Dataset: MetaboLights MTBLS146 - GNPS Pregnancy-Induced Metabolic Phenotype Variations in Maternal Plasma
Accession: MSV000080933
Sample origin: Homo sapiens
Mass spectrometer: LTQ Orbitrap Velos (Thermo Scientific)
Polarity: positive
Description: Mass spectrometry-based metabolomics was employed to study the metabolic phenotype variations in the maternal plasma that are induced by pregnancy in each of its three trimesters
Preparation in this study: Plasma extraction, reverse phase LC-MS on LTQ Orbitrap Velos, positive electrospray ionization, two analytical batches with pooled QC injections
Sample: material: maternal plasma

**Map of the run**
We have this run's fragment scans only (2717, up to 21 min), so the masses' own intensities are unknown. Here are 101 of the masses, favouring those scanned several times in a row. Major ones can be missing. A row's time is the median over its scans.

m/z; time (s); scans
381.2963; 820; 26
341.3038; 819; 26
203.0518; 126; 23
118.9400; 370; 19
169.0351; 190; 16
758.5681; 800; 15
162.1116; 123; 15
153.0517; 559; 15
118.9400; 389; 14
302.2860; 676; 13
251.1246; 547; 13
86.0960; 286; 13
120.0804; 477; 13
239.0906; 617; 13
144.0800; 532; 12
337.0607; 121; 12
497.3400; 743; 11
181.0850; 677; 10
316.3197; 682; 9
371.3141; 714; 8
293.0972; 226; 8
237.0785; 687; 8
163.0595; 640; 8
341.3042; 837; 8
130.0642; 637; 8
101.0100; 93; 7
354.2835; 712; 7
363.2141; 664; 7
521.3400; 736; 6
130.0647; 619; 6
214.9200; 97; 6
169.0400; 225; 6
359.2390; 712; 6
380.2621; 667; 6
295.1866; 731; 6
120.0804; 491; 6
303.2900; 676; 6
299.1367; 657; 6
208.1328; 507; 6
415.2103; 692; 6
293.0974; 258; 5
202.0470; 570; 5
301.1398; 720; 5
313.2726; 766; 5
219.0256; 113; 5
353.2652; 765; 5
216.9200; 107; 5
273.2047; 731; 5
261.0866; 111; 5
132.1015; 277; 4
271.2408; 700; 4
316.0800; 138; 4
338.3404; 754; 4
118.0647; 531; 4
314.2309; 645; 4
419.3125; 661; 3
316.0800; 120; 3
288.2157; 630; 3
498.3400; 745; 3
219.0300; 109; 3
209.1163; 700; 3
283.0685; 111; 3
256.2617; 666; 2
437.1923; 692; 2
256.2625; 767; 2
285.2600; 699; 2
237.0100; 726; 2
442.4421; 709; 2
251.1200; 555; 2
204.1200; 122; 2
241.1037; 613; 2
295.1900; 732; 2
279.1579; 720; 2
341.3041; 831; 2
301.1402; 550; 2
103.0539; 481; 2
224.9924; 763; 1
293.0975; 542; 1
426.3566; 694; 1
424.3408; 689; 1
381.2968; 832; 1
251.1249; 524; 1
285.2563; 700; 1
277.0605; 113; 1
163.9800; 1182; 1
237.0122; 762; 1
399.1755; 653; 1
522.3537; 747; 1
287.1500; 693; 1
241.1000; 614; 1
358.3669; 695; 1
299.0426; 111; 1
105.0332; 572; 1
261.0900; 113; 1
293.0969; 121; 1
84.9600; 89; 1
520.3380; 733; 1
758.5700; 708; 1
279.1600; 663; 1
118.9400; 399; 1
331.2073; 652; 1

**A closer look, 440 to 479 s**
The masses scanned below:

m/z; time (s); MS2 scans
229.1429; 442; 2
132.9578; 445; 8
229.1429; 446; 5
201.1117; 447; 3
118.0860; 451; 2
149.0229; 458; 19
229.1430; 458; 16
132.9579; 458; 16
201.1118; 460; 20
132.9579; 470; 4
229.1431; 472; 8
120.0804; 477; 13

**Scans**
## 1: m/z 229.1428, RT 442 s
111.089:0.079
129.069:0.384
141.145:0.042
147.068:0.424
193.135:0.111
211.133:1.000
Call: Ion formula C12H21O4+; adduct and structure open.
Peak formulas, by exact mass:
  211.133 = C12H19O3+
  129.069 = C10H9+

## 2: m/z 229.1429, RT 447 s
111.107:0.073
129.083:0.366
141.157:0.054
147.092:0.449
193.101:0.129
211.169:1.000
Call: Best ion formula, uncertain: C12H21O4+. This scan alone may not settle the call. Some main peaks are unassigned, so the spectrum may be mixed.

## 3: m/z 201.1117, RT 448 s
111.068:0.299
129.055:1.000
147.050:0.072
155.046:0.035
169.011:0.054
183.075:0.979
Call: Best ion formula, uncertain: C10H17O4+. This scan alone may not settle the call. Some main peaks are unassigned, so the spectrum may be mixed.

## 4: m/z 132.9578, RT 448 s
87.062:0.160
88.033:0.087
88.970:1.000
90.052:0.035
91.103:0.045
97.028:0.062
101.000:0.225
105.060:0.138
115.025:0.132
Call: Reads as inorganic or metal-containing ion. This scan alone may not settle the call.

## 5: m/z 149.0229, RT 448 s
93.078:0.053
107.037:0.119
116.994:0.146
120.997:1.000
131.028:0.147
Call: Best ion formula, uncertain: C8H5O3+. This scan alone may not settle the call. Some main peaks are unassigned, so the spectrum may be mixed.

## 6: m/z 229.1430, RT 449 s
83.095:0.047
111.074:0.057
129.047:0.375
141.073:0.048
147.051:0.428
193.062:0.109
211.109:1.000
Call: Best ion formula, uncertain: C12H21O4+. This scan alone may not settle the call. Some main peaks are unassigned, so the spectrum may be mixed.

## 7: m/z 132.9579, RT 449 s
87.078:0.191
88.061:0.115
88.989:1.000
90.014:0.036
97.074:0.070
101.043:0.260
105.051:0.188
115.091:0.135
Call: Reads as inorganic or metal-containing ion. This scan alone may not settle the call.

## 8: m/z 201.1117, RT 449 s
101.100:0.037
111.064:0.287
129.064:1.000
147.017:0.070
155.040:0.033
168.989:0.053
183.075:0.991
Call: Best ion formula, uncertain: C10H17O4+. This scan alone may not settle the call. Some main peaks are unassigned, so the spectrum may be mixed.

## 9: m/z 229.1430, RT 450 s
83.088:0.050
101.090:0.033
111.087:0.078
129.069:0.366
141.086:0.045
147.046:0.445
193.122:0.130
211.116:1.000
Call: Best ion formula, uncertain: C12H21O4+. This scan alone may not settle the call. Some main peaks are unassigned, so the spectrum may be mixed.

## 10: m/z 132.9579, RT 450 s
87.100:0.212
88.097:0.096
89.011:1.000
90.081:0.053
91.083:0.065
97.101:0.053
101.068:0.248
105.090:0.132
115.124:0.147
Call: Reads as inorganic or metal-containing ion. This scan alone may not settle the call.

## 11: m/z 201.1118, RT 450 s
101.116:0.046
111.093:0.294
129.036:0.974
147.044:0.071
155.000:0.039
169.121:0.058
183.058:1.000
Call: Best ion formula, uncertain: C10H17O4+. This scan alone may not settle the call. Some main peaks are unassigned, so the spectrum may be mixed.

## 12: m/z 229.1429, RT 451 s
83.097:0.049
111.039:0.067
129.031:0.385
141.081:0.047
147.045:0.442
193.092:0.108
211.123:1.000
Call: Best ion formula, uncertain: C12H21O4+. This scan alone may not settle the call. Some main peaks are unassigned, so the spectrum may be mixed.

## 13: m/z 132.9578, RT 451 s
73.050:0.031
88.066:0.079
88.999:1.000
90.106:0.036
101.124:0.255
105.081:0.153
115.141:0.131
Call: Reads as inorganic or metal-containing ion. This scan alone may not settle the call.

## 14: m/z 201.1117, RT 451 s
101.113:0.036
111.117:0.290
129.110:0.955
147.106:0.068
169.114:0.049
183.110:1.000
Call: Best ion formula, uncertain: C10H17O4+. This scan alone may not settle the call. Some main peaks are unassigned, so the spectrum may be mixed.

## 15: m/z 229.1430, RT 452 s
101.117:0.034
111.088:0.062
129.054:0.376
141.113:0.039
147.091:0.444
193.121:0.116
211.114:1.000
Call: Ion formula C12H21O4+; adduct and structure open. This scan alone may not settle the call. Some main peaks are unassigned, so the spectrum may be mixed.

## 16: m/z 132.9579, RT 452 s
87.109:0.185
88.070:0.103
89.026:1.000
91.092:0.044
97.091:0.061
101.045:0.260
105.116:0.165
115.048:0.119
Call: Reads as inorganic or metal-containing ion. This scan alone may not settle the call.

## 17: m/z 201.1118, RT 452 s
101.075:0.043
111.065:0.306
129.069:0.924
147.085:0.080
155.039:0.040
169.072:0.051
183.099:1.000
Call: Best ion formula, uncertain: C10H17O4+. This scan alone may not settle the call.

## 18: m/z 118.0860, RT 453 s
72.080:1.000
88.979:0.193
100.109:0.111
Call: Ion formula C5H12NO2+; adduct and structure open.
Peak formulas, by exact mass:
  72.080 = C4H10N+

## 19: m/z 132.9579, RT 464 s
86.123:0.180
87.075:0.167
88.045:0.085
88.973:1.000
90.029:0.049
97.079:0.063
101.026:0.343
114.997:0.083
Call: Reads as inorganic or metal-containing ion. This scan alone may not settle the call.

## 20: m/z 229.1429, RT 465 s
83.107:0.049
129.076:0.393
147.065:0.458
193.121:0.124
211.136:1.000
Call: Ion C12H21O4+, likely [M+H]+ of C12H20O4; structure open.

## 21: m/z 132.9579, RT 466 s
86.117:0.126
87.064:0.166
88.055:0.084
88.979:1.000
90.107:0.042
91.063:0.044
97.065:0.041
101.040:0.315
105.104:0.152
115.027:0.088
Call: Reads as inorganic or metal-containing ion. This scan alone may not settle the call.

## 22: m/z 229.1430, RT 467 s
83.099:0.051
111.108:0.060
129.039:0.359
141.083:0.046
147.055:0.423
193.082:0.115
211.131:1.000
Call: Best ion formula, uncertain: C12H21O4+. This scan alone may not settle the call.
Peak formulas, by exact mass:
  211.131 = C12H19O3+

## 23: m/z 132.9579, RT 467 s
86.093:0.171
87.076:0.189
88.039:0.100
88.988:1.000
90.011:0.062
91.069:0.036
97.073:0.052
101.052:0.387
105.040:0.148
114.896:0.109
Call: Reads as inorganic or metal-containing ion. This scan alone may not settle the call.

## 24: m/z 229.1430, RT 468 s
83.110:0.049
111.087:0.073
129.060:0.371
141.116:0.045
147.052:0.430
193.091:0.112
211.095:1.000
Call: Best ion formula, uncertain: C12H21O4+. This scan alone may not settle the call. Some main peaks are unassigned, so the spectrum may be mixed.

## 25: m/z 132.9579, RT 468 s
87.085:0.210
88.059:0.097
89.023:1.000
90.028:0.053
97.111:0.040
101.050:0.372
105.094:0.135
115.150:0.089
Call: Reads as inorganic or metal-containing ion. This scan alone may not settle the call.

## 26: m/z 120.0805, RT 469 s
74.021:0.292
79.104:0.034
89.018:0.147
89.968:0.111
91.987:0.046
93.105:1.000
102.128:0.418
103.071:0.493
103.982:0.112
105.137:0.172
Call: Best ion formula, uncertain: C8H10N+. This scan alone may not settle the call. Some main peaks are unassigned, so the spectrum may be mixed.

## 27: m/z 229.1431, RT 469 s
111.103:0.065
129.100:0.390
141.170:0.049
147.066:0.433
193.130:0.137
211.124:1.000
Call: Ion formula C12H21O4+; adduct and structure open. This scan alone may not settle the call. Some main peaks are unassigned, so the spectrum may be mixed.

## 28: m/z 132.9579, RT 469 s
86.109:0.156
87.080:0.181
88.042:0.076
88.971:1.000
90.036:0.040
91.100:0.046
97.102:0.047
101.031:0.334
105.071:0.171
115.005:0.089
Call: Reads as inorganic or metal-containing ion. This scan alone may not settle the call.

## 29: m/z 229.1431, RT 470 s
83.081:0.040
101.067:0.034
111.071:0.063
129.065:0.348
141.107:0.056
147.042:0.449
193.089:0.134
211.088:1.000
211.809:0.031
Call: Best ion formula, uncertain: C12H21O4+. This scan alone may not settle the call. Some main peaks are unassigned, so the spectrum may be mixed.

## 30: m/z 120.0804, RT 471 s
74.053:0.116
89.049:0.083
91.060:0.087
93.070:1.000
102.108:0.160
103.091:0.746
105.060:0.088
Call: Best ion formula, uncertain: C8H10N+. Some main peaks are unassigned, so the spectrum may be mixed.

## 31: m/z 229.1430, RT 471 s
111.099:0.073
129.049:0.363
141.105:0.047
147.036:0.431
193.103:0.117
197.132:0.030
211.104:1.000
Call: Best ion formula, uncertain: C12H21O4+. This scan alone may not settle the call. Some main peaks are unassigned, so the spectrum may be mixed.

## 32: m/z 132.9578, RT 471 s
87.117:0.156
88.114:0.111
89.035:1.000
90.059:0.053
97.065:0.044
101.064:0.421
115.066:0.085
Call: Reads as inorganic or metal-containing ion. This scan alone may not settle the call.

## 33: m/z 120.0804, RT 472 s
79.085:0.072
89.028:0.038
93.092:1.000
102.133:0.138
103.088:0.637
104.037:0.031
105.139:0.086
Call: Best ion formula, uncertain: C8H10N+. This scan alone may not settle the call. Some main peaks are unassigned, so the spectrum may be mixed.

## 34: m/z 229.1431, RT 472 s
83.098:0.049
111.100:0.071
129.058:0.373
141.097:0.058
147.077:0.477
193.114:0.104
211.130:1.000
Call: Ion C12H21O4+, likely [M+H]+ of C12H20O4; structure open.

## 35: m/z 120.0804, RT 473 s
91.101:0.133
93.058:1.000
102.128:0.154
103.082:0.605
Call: Best ion formula, uncertain: C8H10N+. This scan alone may not settle the call.

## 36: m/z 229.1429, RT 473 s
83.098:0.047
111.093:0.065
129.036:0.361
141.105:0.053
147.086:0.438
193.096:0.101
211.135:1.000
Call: Best ion formula, uncertain: C12H21O4+. This scan alone may not settle the call.
Peak formulas, by exact mass:
  211.135 = C12H19O3+

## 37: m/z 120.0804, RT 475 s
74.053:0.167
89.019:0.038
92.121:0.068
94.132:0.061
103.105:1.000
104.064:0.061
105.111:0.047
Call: Best ion formula, uncertain: C8H10N+. This scan alone may not settle the call. Some main peaks are unassigned, so the spectrum may be mixed.

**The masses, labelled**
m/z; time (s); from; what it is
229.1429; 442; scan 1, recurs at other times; C12H21O4+ (perhaps background, or a peak's tail)
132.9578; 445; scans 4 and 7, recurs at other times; probably an inorganic or metal-containing ion (perhaps background, or a peak's tail)
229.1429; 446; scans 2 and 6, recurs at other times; tentatively C12H21O4+ (the spectrum may be mixed) (perhaps background, or a peak's tail)
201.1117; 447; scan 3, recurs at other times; tentatively C10H17O4+ (the spectrum may be mixed) (perhaps background, or a peak's tail)
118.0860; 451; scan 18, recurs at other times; C5H12NO2+ (perhaps background, or a peak's tail)
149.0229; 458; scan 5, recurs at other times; tentatively C8H5O3+ (the spectrum may be mixed) (perhaps background, or a peak's tail)
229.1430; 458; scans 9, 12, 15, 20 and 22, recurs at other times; probably C12H20O4 [M+H]+ (perhaps background, or a peak's tail)
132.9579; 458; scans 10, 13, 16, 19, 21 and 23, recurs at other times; probably an inorganic or metal-containing ion (perhaps background, or a peak's tail)
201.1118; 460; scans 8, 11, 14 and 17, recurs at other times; tentatively C10H17O4+ (the spectrum may be mixed) (perhaps background, or a peak's tail)
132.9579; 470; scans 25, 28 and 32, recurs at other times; probably an inorganic or metal-containing ion (perhaps background, or a peak's tail)
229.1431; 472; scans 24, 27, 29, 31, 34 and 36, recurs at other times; probably C12H20O4 [M+H]+ (perhaps background, or a peak's tail)
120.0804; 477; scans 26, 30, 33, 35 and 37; tentatively C8H10N+ (the spectrum may be mixed)